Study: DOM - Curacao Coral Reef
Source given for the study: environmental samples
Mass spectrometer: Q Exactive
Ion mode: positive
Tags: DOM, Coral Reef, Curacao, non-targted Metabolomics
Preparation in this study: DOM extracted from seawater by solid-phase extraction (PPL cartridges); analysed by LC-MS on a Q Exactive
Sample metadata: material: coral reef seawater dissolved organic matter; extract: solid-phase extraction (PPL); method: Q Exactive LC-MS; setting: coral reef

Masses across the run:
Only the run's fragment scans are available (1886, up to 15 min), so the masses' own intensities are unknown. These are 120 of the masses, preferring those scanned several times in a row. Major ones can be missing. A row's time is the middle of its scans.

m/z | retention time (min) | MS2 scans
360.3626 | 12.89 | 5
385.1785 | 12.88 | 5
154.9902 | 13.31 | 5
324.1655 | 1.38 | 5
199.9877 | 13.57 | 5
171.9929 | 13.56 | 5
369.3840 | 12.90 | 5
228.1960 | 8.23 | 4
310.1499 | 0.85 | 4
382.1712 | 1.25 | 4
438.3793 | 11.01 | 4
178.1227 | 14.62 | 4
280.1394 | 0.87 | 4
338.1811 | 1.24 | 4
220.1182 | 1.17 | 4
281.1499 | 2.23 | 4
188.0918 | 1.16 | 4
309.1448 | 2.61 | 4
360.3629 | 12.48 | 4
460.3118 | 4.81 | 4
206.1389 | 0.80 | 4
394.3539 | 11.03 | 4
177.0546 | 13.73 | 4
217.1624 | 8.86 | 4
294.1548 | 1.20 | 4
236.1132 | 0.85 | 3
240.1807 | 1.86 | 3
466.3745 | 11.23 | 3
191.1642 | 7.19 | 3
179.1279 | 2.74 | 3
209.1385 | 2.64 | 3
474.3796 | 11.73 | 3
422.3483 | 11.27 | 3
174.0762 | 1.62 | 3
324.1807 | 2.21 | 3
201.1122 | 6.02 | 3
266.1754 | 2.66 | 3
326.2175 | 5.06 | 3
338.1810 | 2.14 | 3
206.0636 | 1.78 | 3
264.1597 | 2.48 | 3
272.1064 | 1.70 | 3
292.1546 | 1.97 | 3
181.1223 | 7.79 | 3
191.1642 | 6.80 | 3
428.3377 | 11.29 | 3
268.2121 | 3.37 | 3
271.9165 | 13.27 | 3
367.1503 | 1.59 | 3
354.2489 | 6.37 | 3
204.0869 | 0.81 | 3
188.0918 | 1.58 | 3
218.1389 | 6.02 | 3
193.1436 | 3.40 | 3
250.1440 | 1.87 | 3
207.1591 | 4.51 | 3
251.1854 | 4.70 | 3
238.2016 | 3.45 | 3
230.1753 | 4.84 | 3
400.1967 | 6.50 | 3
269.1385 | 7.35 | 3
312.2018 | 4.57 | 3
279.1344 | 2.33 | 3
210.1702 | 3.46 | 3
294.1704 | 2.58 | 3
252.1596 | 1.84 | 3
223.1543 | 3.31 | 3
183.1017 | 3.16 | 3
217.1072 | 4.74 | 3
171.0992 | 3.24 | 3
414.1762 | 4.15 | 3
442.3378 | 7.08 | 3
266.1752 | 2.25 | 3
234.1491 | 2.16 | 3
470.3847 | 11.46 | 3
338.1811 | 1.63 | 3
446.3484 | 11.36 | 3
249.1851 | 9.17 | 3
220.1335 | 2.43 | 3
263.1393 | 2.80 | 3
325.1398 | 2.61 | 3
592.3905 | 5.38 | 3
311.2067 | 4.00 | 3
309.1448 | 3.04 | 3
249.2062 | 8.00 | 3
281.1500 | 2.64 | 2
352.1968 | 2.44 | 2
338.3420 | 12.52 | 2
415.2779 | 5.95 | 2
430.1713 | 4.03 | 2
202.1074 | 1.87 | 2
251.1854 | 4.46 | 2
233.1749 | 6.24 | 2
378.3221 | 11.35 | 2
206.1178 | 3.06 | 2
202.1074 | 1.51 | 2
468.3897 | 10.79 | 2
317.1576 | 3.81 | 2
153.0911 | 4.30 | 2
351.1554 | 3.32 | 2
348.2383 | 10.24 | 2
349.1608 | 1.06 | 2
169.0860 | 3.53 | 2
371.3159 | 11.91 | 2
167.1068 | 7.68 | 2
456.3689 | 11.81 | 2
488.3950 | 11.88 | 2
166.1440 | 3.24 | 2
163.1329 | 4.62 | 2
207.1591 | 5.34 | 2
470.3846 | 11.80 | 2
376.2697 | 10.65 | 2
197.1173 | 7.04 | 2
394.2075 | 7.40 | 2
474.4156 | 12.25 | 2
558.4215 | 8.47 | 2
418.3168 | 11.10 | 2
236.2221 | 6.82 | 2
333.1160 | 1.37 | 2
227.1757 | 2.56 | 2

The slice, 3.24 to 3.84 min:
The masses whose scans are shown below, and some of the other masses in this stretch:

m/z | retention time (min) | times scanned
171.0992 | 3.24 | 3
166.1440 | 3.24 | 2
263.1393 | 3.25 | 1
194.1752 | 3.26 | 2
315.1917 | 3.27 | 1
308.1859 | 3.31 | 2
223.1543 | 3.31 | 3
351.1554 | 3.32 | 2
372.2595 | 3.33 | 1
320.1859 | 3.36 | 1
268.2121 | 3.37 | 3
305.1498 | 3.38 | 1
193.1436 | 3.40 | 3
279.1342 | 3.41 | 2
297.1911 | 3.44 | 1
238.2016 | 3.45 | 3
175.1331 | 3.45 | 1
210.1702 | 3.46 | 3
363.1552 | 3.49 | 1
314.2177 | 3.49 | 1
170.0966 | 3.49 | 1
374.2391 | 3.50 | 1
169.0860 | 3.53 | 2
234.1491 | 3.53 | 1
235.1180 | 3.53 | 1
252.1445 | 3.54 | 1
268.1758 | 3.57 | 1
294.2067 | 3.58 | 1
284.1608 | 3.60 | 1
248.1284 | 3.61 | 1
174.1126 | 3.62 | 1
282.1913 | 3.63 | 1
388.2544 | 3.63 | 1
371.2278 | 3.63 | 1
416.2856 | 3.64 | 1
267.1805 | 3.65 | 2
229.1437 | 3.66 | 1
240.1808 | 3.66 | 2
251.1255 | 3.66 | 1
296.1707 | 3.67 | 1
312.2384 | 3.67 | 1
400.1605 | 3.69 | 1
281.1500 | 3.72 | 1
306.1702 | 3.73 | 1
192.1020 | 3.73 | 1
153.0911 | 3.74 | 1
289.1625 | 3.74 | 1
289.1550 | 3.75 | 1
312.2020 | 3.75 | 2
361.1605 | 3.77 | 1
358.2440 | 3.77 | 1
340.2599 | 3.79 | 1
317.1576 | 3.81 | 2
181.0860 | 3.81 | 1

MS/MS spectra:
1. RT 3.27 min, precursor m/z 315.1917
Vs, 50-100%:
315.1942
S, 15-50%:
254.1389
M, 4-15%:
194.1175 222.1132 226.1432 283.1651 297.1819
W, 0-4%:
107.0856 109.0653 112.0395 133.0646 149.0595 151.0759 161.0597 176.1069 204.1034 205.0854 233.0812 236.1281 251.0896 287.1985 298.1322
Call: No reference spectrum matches. No confident formula. Losses from the precursor: H2O to 297.1819, CH4O to 283.1651. Small ions: 112.0395 C5H6NO2+, 107.0856 C8H11+.

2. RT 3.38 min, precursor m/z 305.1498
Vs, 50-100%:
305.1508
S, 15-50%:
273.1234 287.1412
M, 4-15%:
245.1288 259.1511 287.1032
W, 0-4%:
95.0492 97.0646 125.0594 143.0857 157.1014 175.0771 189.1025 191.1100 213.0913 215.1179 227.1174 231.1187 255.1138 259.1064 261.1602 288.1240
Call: Ion C16H21N2O4+, likely [M+H]+ of C16H20N2O4; structure open.
Peak assignments: 95.0492 = C6H7O+; 143.0857 = C11H11+; 157.1014 = C12H13+; 189.1025 = C11H13N2O+; 213.0913 = C14H13O2+; 215.1179 = C13H15N2O+; 227.1174 = C14H15N2O+; 245.1288 = C14H17N2O2+; 261.1602 = C15H21N2O2+; 273.1234 = C15H17N2O3+; 305.1508 = C16H21N2O4+ precursor

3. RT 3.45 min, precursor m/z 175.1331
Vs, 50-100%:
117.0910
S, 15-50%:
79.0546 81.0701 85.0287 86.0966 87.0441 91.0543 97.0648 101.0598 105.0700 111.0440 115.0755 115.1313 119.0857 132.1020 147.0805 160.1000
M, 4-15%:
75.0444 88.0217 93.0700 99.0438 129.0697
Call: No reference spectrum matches. No confident formula. Small ions: 132.1020 C6H14NO2+, 117.0910 C6H13O2+, 115.0755 C6H11O2+, 101.0598 C5H9O2+, 87.0441 C4H7O2+, 75.0444 C3H7O2+.

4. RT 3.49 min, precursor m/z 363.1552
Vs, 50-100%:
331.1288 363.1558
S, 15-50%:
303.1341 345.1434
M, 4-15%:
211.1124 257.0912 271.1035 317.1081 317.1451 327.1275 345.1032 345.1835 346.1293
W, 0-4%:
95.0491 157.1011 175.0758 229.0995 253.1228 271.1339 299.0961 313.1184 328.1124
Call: Tentative composition C18H23N2O6+.
Peak assignments: 95.0491 = C6H7O+; 157.1011 = C12H13+; 175.0758 = C11H11O2+; 211.1124 = C15H15O+; 253.1228 = C17H17O2+; 257.0912 = C14H13N2O3+; 303.1341 = C16H19N2O4+; 313.1184 = C17H17N2O4+; 331.1288 = C17H19N2O5+; 346.1293 = C18H20NO6+; 363.1558 = C18H23N2O6+ precursor

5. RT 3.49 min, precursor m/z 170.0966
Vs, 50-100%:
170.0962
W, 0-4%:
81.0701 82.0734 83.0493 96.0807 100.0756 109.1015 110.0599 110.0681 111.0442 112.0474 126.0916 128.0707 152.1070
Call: Tentative composition C12H12N+. This spectrum alone may not be enough to confirm it.

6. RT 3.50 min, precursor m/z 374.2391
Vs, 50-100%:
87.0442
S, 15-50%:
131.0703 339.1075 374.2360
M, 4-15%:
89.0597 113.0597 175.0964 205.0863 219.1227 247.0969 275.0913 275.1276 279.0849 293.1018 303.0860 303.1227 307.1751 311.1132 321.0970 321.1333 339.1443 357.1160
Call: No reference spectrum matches. No confident formula. Small ions: 131.0703 C6H11O3+, 113.0597 C6H9O2+, 89.0597 C4H9O2+, 87.0442 C4H7O2+.

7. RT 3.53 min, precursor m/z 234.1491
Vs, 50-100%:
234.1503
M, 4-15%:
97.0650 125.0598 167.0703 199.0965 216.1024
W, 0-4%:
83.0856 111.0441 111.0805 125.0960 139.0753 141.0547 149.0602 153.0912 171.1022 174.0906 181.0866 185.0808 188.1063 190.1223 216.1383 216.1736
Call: Tentative composition C14H20NO2+.
Peak assignments: 83.0856 = C6H11+; 97.0650 = C6H9O+; 111.0441 = C6H7O2+; 111.0805 = C7H11O+; 125.0598 = C7H9O2+; 125.0960 = C8H13O+; 139.0753 = C8H11O2+; 149.0602 = C9H9O2+; 153.0912 = C9H13O2+; 174.0906 = C11H12NO+; 188.1063 = C12H14NO+; 190.1223 = C12H16NO+; 216.1383 = C14H18NO+; 234.1503 = C14H20NO2+ precursor

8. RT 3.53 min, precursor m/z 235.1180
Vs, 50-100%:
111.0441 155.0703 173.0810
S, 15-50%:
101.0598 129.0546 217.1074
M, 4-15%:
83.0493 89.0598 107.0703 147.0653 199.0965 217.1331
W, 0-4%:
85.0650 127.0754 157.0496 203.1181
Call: [M+H]+ of C10H18O6; best candidate, uncertain: 6-[2-(2-hydroxyethoxy)ethoxy]-6-oxohexanoic acid, O=C(O)CCCCC(=O)OCCOCCO. Likely class: Hydroxy acids and derivatives.
Peak assignments: 83.0493 = C5H7O+; 89.0598 = C4H9O2+; 101.0598 = C5H9O2+; 107.0703 = C4H11O3+; 111.0441 = C6H7O2+; 129.0546 = C6H9O3+; 147.0653 = C6H11O4+; 155.0703 = C8H11O3+; 173.0810 = C8H13O4+; 199.0965 = C10H15O4+; 217.1074 = C10H17O5+
Candidates for C10H18O6 [M+H]+, with the chance of each: 6-[2-(2-hydroxyethoxy)ethoxy]-6-oxohexanoic acid, O=C(O)CCCCC(=O)OCCOCCO, p=0.53; bis(2-hydroxyethyl) hexanedioate, O=C(CCCCC(=O)OCCO)OCCO, p=0.18; not listed, p=0.29

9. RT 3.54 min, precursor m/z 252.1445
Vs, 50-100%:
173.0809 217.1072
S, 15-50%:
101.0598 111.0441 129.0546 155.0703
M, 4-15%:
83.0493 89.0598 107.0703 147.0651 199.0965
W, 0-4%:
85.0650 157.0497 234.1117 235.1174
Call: Appears at about the same time as scan 8, and together they fit one molecule, C10H18O6, as [M+H]+ there and [M+NH4]+ here. [M+NH4]+ of C10H18O6; best candidate, uncertain: 6-[2-(2-hydroxyethoxy)ethoxy]-6-oxohexanoic acid, O=C(O)CCCCC(=O)OCCOCCO.
Peak assignments: 83.0493 = C5H7O+; 89.0598 = C4H9O2+; 101.0598 = C5H9O2+; 107.0703 = C4H11O3+; 111.0441 = C6H7O2+; 129.0546 = C6H9O3+; 147.0651 = C6H11O4+; 155.0703 = C8H11O3+; 173.0809 = C8H13O4+; 199.0965 = C10H15O4+; 217.1072 = C10H17O5+
Candidates for C10H18O6 [M+NH4]+, with the chance of each: 6-[2-(2-hydroxyethoxy)ethoxy]-6-oxohexanoic acid, O=C(O)CCCCC(=O)OCCOCCO, p=0.64; bis(2-hydroxyethyl) hexanedioate, O=C(CCCCC(=O)OCCO)OCCO, p=0.15; not listed, p=0.21

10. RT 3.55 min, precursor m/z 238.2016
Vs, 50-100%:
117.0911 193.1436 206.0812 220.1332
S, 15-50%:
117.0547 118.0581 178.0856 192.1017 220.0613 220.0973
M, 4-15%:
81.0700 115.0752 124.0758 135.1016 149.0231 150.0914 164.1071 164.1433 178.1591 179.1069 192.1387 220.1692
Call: Tentative composition C11H28NO4+. This scan alone may not settle the call.

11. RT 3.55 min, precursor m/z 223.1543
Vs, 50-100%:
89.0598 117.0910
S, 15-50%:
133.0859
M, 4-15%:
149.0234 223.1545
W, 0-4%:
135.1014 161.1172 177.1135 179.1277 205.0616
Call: [M+H]+ of C10H22O5; best candidate, uncertain: 3,6,9,12-Tetraoxatetradecan-1-ol, CCOCCOCCOCCOCCO. Likely class: Organooxygen compounds.
Peak assignments: 89.0598 = C4H9O2+; 117.0910 = C6H13O2+; 133.0859 = C6H13O3+; 223.1545 = C10H23O5+ precursor
Candidates for C10H22O5 [M+H]+, with the chance of each: 3,6,9,12-Tetraoxatetradecan-1-ol, CCOCCOCCOCCOCCO, p=0.56; not listed, p=0.44

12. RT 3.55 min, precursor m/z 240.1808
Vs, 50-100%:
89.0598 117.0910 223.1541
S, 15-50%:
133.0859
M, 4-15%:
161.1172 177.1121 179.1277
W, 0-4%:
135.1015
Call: [M+NH4]+ of C10H22O5; best candidate, uncertain: 3,6,9,12-Tetraoxatetradecan-1-ol, CCOCCOCCOCCOCCO. Likely class: Organooxygen compounds.
Peak assignments: 89.0598 = C4H9O2+; 117.0910 = C6H13O2+; 161.1172 = C8H17O3+; 177.1121 = C8H17O4+; 179.1277 = C8H19O4+; 223.1541 = C10H23O5+
Candidates for C10H22O5 [M+NH4]+, with the chance of each: 3,6,9,12-Tetraoxatetradecan-1-ol, CCOCCOCCOCCOCCO, p=0.69; not listed, p=0.31

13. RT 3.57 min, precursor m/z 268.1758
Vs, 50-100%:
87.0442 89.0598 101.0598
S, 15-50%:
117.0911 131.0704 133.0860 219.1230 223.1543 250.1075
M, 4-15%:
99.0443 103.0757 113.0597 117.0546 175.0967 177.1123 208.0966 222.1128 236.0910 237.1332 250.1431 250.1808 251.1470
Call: Ion C11H26NO6+, likely [M+NH4]+ of C11H22O6; structure open.
Peak assignments: 87.0442 = C4H7O2+; 89.0598 = C4H9O2+; 99.0443 = C5H7O2+; 101.0598 = C5H9O2+; 103.0757 = C5H11O2+; 113.0597 = C6H9O2+; 117.0546 = C5H9O3+; 117.0911 = C6H13O2+; 131.0704 = C6H11O3+; 133.0860 = C6H13O3+; 175.0967 = C8H15O4+; 177.1123 = C8H17O4+; 219.1230 = C10H19O5+; 223.1543 = C10H23O5+; 237.1332 = C10H21O6+
Candidates for C11H22O6 [M+NH4]+, with the chance of each: methyl 3-[2-[2-(2-methoxyethoxy)ethoxy]ethoxy]propanoate, COCCOCCOCCOCCC(=O)OC, p=0.12; not listed, p=0.88

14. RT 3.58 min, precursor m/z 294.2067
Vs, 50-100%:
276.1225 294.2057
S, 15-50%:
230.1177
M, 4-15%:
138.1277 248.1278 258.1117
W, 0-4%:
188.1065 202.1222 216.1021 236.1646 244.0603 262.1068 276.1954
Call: Tentative composition C17H28NO3+. This scan alone may not settle the call.

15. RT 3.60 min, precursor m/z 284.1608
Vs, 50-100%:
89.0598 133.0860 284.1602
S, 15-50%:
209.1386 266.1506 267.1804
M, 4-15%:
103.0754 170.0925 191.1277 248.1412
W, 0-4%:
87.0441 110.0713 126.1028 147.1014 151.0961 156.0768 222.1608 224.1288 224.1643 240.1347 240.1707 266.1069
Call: Tentative composition C13H22N3O4+.
Peak assignments: 87.0441 = C4H7O2+; 89.0598 = C4H9O2+; 103.0754 = C5H11O2+; 133.0860 = C6H13O3+; 147.1014 = C7H15O3+; 156.0768 = C6H10N3O2+; 170.0925 = C7H12N3O2+; 191.1277 = C9H19O4+; 240.1707 = C12H22N3O2+; 266.1506 = C13H20N3O3+; 284.1602 = C13H22N3O4+ precursor

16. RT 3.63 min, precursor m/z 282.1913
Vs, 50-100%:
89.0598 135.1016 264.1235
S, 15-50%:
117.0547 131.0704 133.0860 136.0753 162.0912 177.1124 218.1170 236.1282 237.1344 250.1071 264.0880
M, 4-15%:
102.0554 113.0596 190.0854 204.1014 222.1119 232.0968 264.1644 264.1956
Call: Ion C12H28NO6+, likely [M+NH4]+ of C12H24O6; structure open.

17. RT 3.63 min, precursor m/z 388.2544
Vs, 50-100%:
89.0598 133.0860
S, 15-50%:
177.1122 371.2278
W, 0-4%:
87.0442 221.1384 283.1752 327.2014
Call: C16H34O9, seen as [M+NH4]+; assigned to Octaethylene glycol, OCCOCCOCCOCCOCCOCCOCCOCCO. Likely class: Organooxygen compounds.
Peak assignments: 89.0598 = C4H9O2+ (piece *CCOCCO); 133.0860 = C6H13O3+ (piece *CCOCCOCCO); 177.1122 = C8H17O4+ (piece *CCOCCOCCOCCO); 371.2278 = C16H35O9+
Candidates for C16H34O9 [M+NH4]+, with the chance of each: Octaethylene glycol, OCCOCCOCCOCCOCCOCCOCCOCCO, p=0.91; not listed, p=0.09

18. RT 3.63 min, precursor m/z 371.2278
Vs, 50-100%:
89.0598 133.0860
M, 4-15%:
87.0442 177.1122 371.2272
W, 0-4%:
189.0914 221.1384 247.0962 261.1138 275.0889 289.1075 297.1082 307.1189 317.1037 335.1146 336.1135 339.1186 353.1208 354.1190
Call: Comes out with scan 17, and the two masses fit one molecule, C16H34O9, as [M+NH4]+ there and [M+H]+ here. [M+H]+ of C16H34O9; best candidate, uncertain: Octaethylene glycol, OCCOCCOCCOCCOCCOCCOCCOCCO.
Peak assignments: 87.0442 = C4H7O2+; 89.0598 = C4H9O2+; 133.0860 = C6H13O3+; 177.1122 = C8H17O4+; 371.2272 = C16H35O9+ precursor
Candidates for C16H34O9 [M+H]+, with the chance of each: Octaethylene glycol, OCCOCCOCCOCCOCCOCCOCCOCCO, p=0.65; not listed, p=0.35

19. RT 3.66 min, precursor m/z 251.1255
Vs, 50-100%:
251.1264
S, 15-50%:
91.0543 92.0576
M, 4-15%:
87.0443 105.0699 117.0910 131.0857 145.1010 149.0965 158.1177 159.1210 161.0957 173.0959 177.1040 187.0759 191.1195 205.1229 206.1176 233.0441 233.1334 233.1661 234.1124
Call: The ion is C12H20NaO4+. Another ion of the same compound would help confirm this.

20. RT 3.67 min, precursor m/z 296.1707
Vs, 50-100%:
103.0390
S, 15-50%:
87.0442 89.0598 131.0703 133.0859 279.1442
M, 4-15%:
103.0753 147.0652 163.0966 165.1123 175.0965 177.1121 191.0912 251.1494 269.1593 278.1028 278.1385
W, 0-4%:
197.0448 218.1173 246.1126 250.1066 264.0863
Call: [M+NH4]+ of C12H22O7; best candidate, uncertain: 1,4,7,10,13,16-hexaoxacyclooctadecan-2-one, O=C1COCCOCCOCCOCCOCCO1.
Peak assignments: 87.0442 = C4H7O2+; 89.0598 = C4H9O2+; 103.0390 = C4H7O3+; 103.0753 = C5H11O2+; 131.0703 = C6H11O3+; 133.0859 = C6H13O3+; 147.0652 = C6H11O4+; 163.0966 = C7H15O4+; 165.1123 = C7H17O4+; 175.0965 = C8H15O4+; 177.1121 = C8H17O4+; 191.0912 = C8H15O5+; 251.1494 = C11H23O6+; 269.1593 = C11H25O7+; 279.1442 = C12H23O7+
Candidates for C12H22O7 [M+NH4]+, with the chance of each: 1,4,7,10,13,16-hexaoxacyclooctadecan-2-one, O=C1COCCOCCOCCOCCOCCO1, p=0.66; not listed, p=0.34

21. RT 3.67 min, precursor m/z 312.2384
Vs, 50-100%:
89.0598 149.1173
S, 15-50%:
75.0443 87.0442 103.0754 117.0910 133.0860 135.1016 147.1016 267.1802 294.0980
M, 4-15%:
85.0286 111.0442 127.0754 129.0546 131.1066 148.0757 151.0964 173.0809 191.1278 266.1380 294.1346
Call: Ion C14H34NO6+, likely [M+NH4]+ of C14H30O6; structure open.
Peak assignments: 75.0443 = C3H7O2+; 85.0286 = C4H5O2+; 87.0442 = C4H7O2+; 89.0598 = C4H9O2+; 103.0754 = C5H11O2+; 111.0442 = C6H7O2+; 117.0910 = C6H13O2+; 127.0754 = C7H11O2+; 129.0546 = C6H9O3+; 131.1066 = C7H15O2+; 133.0860 = C6H13O3+; 135.1016 = C6H15O3+; 147.1016 = C7H15O3+; 149.1173 = C7H17O3+; 151.0964 = C6H15O4+; 267.1802 = C12H27O6+

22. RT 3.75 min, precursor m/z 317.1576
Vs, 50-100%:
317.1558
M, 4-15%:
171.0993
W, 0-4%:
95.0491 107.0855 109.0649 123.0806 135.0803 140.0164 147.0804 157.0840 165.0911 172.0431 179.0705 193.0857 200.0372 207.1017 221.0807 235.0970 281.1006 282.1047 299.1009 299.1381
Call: Tentative composition C13H26NaO7+. Another ion of the same compound would help confirm this.
Peak assignments: 95.0491 = C6H7O+; 107.0855 = C8H11+; 109.0649 = C7H9O+; 123.0806 = C8H11O+; 135.0803 = C9H11O+; 147.0804 = C10H11O+; 157.0840 = C6H14NaO3+; 165.0911 = C10H13O2+; 171.0993 = C7H16NaO3+; 179.0705 = C10H11O3+; 193.0857 = C11H13O3+; 207.1017 = C12H15O3+; 317.1558 = C13H26NaO7+ precursor

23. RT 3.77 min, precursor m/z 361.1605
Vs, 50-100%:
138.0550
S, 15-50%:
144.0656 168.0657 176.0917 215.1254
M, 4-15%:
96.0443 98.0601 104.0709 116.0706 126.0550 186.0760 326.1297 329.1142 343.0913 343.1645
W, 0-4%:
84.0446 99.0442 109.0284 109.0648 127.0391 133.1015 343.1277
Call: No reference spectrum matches. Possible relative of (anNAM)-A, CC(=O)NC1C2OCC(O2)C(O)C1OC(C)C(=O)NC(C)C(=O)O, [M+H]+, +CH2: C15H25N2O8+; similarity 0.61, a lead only. Tentative formulas, best first: C15H25N2O8+ 0.31. Small ions: 168.0657 C8H10NO3+, 144.0656 C6H10NO3+, 138.0550 C7H8NO2+, 126.0550 C6H8NO2+, 116.0706 C5H10NO2+, 98.0601 C5H8NO+, 96.0443 C5H6NO+.

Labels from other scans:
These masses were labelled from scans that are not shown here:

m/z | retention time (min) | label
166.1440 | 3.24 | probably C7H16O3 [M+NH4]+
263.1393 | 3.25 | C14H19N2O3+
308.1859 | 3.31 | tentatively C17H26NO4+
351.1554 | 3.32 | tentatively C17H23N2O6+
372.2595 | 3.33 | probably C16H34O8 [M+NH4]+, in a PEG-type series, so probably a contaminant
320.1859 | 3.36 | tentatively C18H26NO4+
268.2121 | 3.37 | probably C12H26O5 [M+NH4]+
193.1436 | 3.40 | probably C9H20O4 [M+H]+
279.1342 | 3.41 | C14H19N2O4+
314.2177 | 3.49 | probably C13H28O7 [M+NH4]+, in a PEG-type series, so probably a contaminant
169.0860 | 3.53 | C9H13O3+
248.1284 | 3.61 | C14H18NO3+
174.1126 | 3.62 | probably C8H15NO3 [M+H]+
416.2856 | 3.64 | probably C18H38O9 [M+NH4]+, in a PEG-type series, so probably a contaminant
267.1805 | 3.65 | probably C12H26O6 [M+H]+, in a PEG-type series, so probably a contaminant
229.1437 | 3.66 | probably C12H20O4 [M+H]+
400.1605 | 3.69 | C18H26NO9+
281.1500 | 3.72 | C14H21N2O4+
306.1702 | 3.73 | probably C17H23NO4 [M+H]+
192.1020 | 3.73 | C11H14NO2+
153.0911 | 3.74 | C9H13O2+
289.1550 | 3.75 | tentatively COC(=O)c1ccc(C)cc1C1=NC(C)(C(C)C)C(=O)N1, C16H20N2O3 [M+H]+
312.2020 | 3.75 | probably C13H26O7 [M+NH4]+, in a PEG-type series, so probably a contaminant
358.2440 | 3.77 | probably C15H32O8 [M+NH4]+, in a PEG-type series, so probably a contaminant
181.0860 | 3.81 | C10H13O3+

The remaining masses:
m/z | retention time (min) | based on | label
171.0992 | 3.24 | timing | probably [M+Na]+ of the molecule that gives 166.1440 (C7H16O3)
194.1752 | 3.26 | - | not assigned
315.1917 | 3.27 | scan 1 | not assigned
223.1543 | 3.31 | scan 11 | tentatively 3,6,9,12-Tetraoxatetradecan-1-ol, C10H22O5 [M+H]+, usually a lab contaminant
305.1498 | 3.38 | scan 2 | probably C16H20N2O4 [M+H]+
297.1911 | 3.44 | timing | probably [M+H]+ of the molecule that gives 314.2177 (C13H28O7), in a PEG-type series, so probably a contaminant
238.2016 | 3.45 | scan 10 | tentatively C11H28NO4+
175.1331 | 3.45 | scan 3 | not assigned
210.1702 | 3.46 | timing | probably [M+NH4]+ of the molecule that gives 193.1436 (C9H20O4)
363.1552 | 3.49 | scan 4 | tentatively C18H23N2O6+
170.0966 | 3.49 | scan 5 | tentatively C12H12N+
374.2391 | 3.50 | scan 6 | not assigned
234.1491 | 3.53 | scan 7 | tentatively C14H20NO2+
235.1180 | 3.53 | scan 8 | tentatively 6-[2-(2-hydroxyethoxy)ethoxy]-6-oxohexanoic acid, C10H18O6 [M+H]+, usually a lab contaminant
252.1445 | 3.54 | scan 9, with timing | probably [M+NH4]+ of the molecule that gives 235.1180 (C10H18O6), usually a lab contaminant
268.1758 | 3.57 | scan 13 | probably C11H22O6 [M+NH4]+, in a PEG-type series, so probably a contaminant
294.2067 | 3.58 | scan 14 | tentatively C17H28NO3+
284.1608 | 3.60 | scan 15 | tentatively C13H22N3O4+
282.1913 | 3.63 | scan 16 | probably C12H24O6 [M+NH4]+
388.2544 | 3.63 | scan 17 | Octaethylene glycol, C16H34O9 [M+NH4]+, usually a lab contaminant
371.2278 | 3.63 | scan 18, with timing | probably [M+H]+ of the molecule that gives 388.2544 (Octaethylene glycol), usually a lab contaminant
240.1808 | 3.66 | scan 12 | tentatively 3,6,9,12-Tetraoxatetradecan-1-ol, C10H22O5 [M+NH4]+, usually a lab contaminant
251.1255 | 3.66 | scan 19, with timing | probably [M+Na]+ of the molecule that gives 229.1437 (C12H20O4)
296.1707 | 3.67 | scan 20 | tentatively 1,4,7,10,13,16-hexaoxacyclooctadecan-2-one, C12H22O7 [M+NH4]+, usually a lab contaminant
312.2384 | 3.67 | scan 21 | probably C14H30O6 [M+NH4]+
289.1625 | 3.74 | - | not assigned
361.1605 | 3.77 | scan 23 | not assigned
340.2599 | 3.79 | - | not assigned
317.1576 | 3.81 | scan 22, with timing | probably [M+Na]+ of the molecule that gives 312.2020 (C13H26O7), in a PEG-type series, so probably a contaminant

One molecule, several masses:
- At 3.24 min, 2 masses probably come from one molecule, C7H16O3: 166.1440 [M+NH4]+ and 171.0992 [M+Na]+.
- At 3.40 min, 2 masses probably come from one molecule, C9H20O4: 193.1436 [M+H]+ and 210.1702 [M+NH4]+.
- At 3.49 min, 2 masses probably come from one molecule, C13H28O7, in a PEG-type series, so probably a contaminant: 314.2177 [M+NH4]+ and 297.1911 [M+H]+.
- At 3.53 min, 2 masses probably come from one molecule, tentatively 6-[2-(2-hydroxyethoxy)ethoxy]-6-oxohexanoic acid (C10H18O6), usually a lab contaminant: 235.1180 [M+H]+ and 252.1445 [M+NH4]+.
- At 3.63 min, 2 masses probably come from one molecule, Octaethylene glycol (C16H34O9), usually a lab contaminant: 388.2544 [M+NH4]+ and 371.2278 [M+H]+.
- At 3.66 min, 2 masses probably come from one molecule, C12H20O4: 229.1437 [M+H]+ and 251.1255 [M+Na]+.
- At 3.75 min, 2 masses probably come from one molecule, C13H26O7, in a PEG-type series, so probably a contaminant: 312.2020 [M+NH4]+ and 317.1576 [M+Na]+.